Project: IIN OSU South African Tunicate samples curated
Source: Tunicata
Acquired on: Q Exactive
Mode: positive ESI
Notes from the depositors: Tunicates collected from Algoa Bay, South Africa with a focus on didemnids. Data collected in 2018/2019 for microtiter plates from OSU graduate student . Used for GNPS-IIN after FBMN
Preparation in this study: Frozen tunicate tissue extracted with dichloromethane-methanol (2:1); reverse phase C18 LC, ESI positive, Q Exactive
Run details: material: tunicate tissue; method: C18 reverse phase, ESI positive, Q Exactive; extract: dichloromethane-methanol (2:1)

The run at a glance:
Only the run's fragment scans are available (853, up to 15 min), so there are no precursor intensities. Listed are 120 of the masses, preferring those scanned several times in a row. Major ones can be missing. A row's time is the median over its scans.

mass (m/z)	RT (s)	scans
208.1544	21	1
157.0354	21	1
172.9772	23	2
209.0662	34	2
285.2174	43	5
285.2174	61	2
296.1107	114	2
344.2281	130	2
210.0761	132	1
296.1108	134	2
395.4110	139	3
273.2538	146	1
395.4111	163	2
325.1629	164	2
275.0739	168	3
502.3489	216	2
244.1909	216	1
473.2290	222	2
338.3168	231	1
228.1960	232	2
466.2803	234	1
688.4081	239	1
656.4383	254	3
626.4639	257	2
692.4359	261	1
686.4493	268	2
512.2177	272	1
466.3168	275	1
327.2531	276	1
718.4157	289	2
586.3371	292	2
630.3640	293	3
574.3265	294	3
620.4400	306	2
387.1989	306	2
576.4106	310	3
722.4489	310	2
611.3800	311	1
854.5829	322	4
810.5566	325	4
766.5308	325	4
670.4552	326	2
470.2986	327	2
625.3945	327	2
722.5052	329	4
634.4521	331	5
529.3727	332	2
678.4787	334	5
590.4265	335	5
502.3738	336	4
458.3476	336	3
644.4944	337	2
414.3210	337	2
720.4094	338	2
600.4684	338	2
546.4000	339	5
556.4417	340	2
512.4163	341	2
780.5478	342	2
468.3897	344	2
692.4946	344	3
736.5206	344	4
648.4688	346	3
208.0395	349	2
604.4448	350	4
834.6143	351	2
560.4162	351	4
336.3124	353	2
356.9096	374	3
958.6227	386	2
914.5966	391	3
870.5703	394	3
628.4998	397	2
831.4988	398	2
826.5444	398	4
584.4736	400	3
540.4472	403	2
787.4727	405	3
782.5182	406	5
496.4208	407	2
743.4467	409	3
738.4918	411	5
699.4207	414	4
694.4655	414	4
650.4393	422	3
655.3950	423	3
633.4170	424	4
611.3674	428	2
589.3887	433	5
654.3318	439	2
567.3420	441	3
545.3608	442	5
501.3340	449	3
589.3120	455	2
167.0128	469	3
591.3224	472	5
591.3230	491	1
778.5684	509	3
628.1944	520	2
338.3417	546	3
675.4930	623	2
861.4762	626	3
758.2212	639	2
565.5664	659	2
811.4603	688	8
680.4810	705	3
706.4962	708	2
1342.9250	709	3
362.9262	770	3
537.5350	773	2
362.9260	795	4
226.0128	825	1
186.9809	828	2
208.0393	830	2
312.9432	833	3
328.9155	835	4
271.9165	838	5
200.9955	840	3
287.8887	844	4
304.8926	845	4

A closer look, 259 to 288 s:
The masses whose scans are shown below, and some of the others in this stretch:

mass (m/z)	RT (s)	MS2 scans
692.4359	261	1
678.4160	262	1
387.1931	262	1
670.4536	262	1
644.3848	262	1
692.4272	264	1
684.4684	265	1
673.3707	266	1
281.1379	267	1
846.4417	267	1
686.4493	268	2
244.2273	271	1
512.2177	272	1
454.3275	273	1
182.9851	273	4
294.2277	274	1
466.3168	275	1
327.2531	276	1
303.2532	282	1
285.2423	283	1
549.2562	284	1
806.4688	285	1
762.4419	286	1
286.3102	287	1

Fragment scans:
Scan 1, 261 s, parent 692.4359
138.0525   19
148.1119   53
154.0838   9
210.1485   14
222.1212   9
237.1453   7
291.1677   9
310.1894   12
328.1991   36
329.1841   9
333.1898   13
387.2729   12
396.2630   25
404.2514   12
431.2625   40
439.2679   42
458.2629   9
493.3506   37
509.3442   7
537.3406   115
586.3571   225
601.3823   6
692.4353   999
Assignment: Tentative composition C37H59N5NaO6+. Another ion of the same compound would help confirm this.
Annotated peaks:
  138.0525 = C5H9NNaO2+
  148.1119 = C10H14N+
  210.1485 = C12H20NO2+
  310.1894 = C17H25N3NaO+
  333.1898 = C15H26N4NaO3+
  431.2625 = C21H36N4NaO4+
  439.2679 = C23H36N4NaO3+
  537.3406 = C29H46N4NaO4+ loss of C8H13NO2
  586.3571 = C29H49N5NaO6+ loss of C8H10
  692.4353 = C37H59N5NaO6+ precursor

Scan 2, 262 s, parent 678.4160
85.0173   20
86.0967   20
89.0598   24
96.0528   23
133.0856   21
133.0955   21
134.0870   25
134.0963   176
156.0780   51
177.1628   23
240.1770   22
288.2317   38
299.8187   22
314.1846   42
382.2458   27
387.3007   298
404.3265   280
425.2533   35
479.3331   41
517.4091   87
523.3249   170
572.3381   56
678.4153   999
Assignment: By mass alone: 134.0963 C9H12N+, 89.0598 C4H9O2+, 86.0967 C5H12N+.

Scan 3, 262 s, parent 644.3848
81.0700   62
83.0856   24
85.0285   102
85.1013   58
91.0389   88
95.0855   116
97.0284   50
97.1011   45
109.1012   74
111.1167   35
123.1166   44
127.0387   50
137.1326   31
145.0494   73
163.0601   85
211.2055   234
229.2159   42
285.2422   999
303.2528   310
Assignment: Tentative composition C29H58NO14+.
Annotated peaks:
  81.0700 = C6H9+
  85.0285 = C4H5O2+
  85.1013 = C6H13+
  91.0389 = C3H7O3+
  95.0855 = C7H11+
  97.0284 = C5H5O2+
  97.1011 = C7H13+
  109.1012 = C8H13+
  123.1166 = C9H15+
  127.0387 = C6H7O3+
  145.0494 = C6H9O4+
  163.0601 = C6H11O5+
  211.2055 = C14H27O+
  229.2159 = C14H29O2+
  285.2422 = C17H33O3+
  303.2528 = C17H35O4+

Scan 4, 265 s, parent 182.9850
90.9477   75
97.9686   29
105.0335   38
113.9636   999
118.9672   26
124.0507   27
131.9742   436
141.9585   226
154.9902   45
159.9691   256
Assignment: Likely inorganic or metal-containing ion.

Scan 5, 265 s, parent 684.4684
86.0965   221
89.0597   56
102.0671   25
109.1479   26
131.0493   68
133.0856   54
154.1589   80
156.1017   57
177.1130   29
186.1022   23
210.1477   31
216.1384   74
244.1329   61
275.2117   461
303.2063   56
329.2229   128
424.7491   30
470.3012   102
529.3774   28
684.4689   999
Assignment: By mass alone: 156.1017 C8H14NO2+, 154.1589 C10H20N+, 133.0856 C6H13O3+, 89.0597 C4H9O2+, 86.0965 C5H12N+. Commonly read as 86.0965 (leucine or isoleucine immonium), though other structures fit.

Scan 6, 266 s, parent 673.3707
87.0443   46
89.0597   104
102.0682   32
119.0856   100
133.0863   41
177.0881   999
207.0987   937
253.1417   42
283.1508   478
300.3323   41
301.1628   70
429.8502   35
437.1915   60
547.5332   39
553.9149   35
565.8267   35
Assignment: By mass alone: 119.0856 C9H11+, 89.0597 C4H9O2+. Ranked ion formulas (unconfirmed): C39H54NaO8+, score 0.19.

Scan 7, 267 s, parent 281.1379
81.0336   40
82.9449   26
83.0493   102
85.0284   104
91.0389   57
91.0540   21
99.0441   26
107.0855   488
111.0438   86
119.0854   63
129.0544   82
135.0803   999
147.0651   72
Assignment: Ion formula C15H21O5+; adduct and structure open.
Annotated peaks:
  81.0336 = C5H5O+
  83.0493 = C5H7O+ loss of C10H14O4
  85.0284 = C4H5O2+ loss of C11H16O3
  91.0389 = C3H7O3+ loss of C12H14O2
  107.0855 = C8H11+ loss of C7H10O5
  111.0438 = C6H7O2+ loss of C9H14O3
  119.0854 = C9H11+ loss of C6H10O5
  129.0544 = C6H9O3+ loss of C9H12O2
  135.0803 = C9H11O+ loss of C6H10O4
  147.0651 = C6H11O4+ loss of C9H10O
Chance of each structure for C15H22O6 [M+H-H2O]+:
  Cc1ccc(C2OC(CO)C(O)C(C(O)CO)O2)cc1C (0.09)
  Cc1ccc(C2OCC(O)C(C(O)C(O)CO)O2)c(C)c1 (0.05)
  not listed (0.86)

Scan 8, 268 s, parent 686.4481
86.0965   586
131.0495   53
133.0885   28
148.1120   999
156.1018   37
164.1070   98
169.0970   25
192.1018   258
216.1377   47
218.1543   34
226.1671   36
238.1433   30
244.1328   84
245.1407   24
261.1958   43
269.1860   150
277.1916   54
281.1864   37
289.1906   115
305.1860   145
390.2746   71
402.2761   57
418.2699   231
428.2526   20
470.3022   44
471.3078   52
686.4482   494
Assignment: Tentative composition C37H60N5O7+.
Annotated peaks:
  86.0965 = C5H12N+
  131.0495 = C9H7O+
  148.1120 = C10H14N+
  164.1070 = C10H14NO+
  192.1018 = C11H14NO2+
  216.1377 = C14H18NO+
  244.1328 = C15H18NO2+
  261.1958 = C16H25N2O+
  269.1860 = C14H25N2O3+
  277.1916 = C16H25N2O2+
  289.1906 = C17H25N2O2+
  305.1860 = C17H25N2O3+
  390.2746 = C22H36N3O3+
  402.2761 = C23H36N3O3+
  418.2699 = C23H36N3O4+
  470.3022 = C27H40N3O4+
  471.3078 = C24H43N2O7+
  686.4482 = C37H60N5O7+ precursor

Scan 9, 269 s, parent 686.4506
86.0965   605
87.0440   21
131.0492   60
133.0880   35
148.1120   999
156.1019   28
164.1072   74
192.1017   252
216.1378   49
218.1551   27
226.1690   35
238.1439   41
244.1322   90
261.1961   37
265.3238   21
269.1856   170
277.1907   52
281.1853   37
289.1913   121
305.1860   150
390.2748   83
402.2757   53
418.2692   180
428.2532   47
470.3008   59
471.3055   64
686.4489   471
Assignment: Tentative composition C37H60N5O7+.
Annotated peaks:
  86.0965 = C5H12N+
  131.0492 = C9H7O+
  148.1120 = C10H14N+
  164.1072 = C10H14NO+
  192.1017 = C11H14NO2+
  216.1378 = C14H18NO+
  238.1439 = C13H20NO3+
  269.1856 = C14H25N2O3+
  277.1907 = C16H25N2O2+
  289.1913 = C17H25N2O2+
  305.1860 = C17H25N2O3+
  390.2748 = C22H36N3O3+
  402.2757 = C23H36N3O3+
  418.2692 = C23H36N3O4+
  428.2532 = C24H34N3O4+
  470.3008 = C27H40N3O4+
  471.3055 = C24H43N2O7+
  686.4489 = C37H60N5O7+ precursor

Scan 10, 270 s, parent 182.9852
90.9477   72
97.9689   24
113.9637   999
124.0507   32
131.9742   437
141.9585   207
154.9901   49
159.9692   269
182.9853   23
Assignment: Likely inorganic or metal-containing ion.

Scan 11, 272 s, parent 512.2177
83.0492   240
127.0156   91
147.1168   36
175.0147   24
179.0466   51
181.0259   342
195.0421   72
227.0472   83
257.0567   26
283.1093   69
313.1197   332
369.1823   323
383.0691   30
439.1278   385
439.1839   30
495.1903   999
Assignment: Losses from the precursor: NH3 to 495.1903. Ranked ion formulas (unconfirmed): C21H40NO9P2+, score 0.82; C26H34F3NO4P+, score 0.14. If C21H40NO9P2+: peaks explained: 495.1903 C21H37O9P2+, 439.1278 C17H29O9P2+, 369.1823 C19H30O5P+, 313.1197 C15H22O5P+, 283.1093 C14H20O4P+, 227.0472 C10H12O4P+, 195.0421 C6H12O5P+, 181.0259 C5H10O5P+, 179.0466 C6H12O4P+, 127.0156 C2H8O4P+, 83.0492 C5H7O+.

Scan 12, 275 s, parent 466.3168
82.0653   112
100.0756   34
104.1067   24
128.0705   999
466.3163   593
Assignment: Ranked ion formulas (unconfirmed): C26H44NO6+, score 0.90. Top candidate: [M+H]+ of C26H43NO6. If C26H44NO6+: peaks explained: 128.0705 C6H10NO2+, 82.0653 C5H8N+.

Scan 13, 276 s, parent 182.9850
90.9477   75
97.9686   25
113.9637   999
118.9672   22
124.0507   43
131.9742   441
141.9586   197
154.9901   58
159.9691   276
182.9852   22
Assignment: Likely inorganic or metal-containing ion.

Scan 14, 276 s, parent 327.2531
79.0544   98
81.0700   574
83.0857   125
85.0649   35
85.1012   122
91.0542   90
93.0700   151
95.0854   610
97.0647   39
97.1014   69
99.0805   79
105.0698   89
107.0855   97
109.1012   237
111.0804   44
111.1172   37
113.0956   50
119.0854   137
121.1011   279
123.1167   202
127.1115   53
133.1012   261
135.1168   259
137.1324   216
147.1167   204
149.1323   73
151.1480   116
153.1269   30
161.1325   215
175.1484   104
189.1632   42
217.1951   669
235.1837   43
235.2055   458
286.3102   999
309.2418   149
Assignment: Ion formula C19H35O4+; adduct and structure open.
Annotated peaks:
  79.0544 = C6H7+
  81.0700 = C6H9+
  83.0857 = C6H11+
  85.1012 = C6H13+
  91.0542 = C7H7+
  93.0700 = C7H9+
  95.0854 = C7H11+
  97.1014 = C7H13+
  99.0805 = C6H11O+
  105.0698 = C8H9+
  107.0855 = C8H11+
  109.1012 = C8H13+
  111.0804 = C7H11O+
  113.0956 = C7H13O+
  119.0854 = C9H11+
  121.1011 = C9H13+
  123.1167 = C9H15+
  127.1115 = C8H15O+
  133.1012 = C10H13+
  135.1168 = C10H15+ loss of C9H20O4
  137.1324 = C10H17+ loss of C9H18O4
  147.1167 = C11H15+
  149.1323 = C11H17+ loss of C8H18O4
  151.1480 = C11H19+ loss of C8H16O4
  161.1325 = C12H17+
  175.1484 = C13H19+
  217.1951 = C16H25+
  235.2055 = C16H27O+ loss of C3H8O3
  309.2418 = C19H33O3+ loss of H2O

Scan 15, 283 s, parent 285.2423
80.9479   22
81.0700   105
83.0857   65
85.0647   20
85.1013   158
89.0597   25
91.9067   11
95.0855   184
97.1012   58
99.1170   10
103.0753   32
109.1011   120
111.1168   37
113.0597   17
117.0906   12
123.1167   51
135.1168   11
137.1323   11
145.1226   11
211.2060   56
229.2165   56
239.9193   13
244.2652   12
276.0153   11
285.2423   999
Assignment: Tentatively the lipid MG 14:0 (C17H34O4, [M+H-H2O]+).
Annotated peaks:
  81.0700 = C6H9+
  83.0857 = C6H11+
  85.0647 = C5H9O+
  85.1013 = C6H13+
  95.0855 = C7H11+ loss of C10H22O3
  97.1012 = C7H13+ loss of C10H20O3
  99.1170 = C7H15+ loss of C10H18O3
  103.0753 = C5H11O2+ loss of C12H22O
  109.1011 = C8H13+ loss of C9H20O3
  111.1168 = C8H15+ loss of C9H18O3
  113.0597 = C6H9O2+ loss of C11H24O
  117.0906 = C6H13O2+ loss of C11H20O
  123.1167 = C9H15+ loss of C8H18O3
  135.1168 = C10H15+
  137.1323 = C10H17+ loss of C7H16O3
  145.1226 = C8H17O2+ loss of C9H16O
  211.2060 = C14H27O+ loss of C3H6O2
  229.2165 = C14H29O2+ loss of C3H4O
  285.2423 = C17H33O3+ precursor

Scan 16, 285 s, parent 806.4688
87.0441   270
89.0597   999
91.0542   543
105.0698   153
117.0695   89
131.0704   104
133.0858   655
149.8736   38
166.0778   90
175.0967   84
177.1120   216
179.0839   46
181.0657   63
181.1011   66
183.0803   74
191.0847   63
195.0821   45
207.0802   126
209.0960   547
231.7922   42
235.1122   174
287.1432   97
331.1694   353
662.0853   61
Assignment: By mass alone: 133.0858 C6H13O3+, 131.0704 C6H11O3+, 117.0695 C9H9+, 105.0698 C8H9+, 91.0542 C7H7+, 89.0597 C4H9O2+, 87.0441 C4H7O2+. Commonly read as 133.0858 (polyethylene glycol unit), 91.0542 (benzyl or tropylium), 89.0597 (polyethylene glycol unit), though other structures fit.

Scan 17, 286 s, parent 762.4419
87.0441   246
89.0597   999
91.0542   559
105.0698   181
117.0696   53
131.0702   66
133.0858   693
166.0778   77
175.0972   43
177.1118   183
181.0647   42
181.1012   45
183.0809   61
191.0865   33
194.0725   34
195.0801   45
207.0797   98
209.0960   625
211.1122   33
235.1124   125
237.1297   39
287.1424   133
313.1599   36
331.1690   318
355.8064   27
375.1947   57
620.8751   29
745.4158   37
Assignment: By mass alone: 133.0858 C6H13O3+, 131.0702 C6H11O3+, 117.0696 C9H9+, 105.0698 C8H9+, 91.0542 C7H7+, 89.0597 C4H9O2+, 87.0441 C4H7O2+. Commonly read as 133.0858 (polyethylene glycol unit), 91.0542 (benzyl or tropylium), 89.0597 (polyethylene glycol unit), though other structures fit.

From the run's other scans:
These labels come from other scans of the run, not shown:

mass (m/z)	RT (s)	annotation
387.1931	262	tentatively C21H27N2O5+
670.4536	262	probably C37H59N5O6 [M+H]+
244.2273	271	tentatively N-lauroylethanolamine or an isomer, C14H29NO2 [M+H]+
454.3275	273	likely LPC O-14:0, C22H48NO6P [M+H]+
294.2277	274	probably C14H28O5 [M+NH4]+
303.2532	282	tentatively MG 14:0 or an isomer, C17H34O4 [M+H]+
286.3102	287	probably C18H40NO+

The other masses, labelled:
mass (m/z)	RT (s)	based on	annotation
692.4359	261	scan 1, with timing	probably [M+Na]+ of the molecule that gives 670.4536 (C37H59N5O6)
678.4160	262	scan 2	unknown
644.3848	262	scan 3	tentatively C29H58NO14+
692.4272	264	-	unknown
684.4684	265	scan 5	unknown
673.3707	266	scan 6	unknown
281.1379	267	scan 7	C15H21O5+
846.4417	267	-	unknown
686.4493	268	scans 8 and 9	tentatively C37H60N5O7+
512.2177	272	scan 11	unknown
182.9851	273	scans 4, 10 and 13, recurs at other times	probably an inorganic or metal-containing ion (perhaps background, or a peak's tail)
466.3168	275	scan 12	unknown
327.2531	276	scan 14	C19H35O4+
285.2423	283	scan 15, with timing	probably [M+H-H2O]+ of the molecule that gives 303.2532 (tentatively MG 14:0 or an isomer)
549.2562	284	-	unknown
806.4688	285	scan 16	unknown
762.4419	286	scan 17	unknown

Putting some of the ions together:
- At 262 s, 2 masses probably come from one molecule, C37H59N5O6: 670.4536 [M+H]+ and 692.4359 [M+Na]+.
- At 282 s, 2 masses probably come from one molecule, tentatively MG 14:0 or an isomer (C17H34O4): 303.2532 [M+H]+ and 285.2423 [M+H-H2O]+.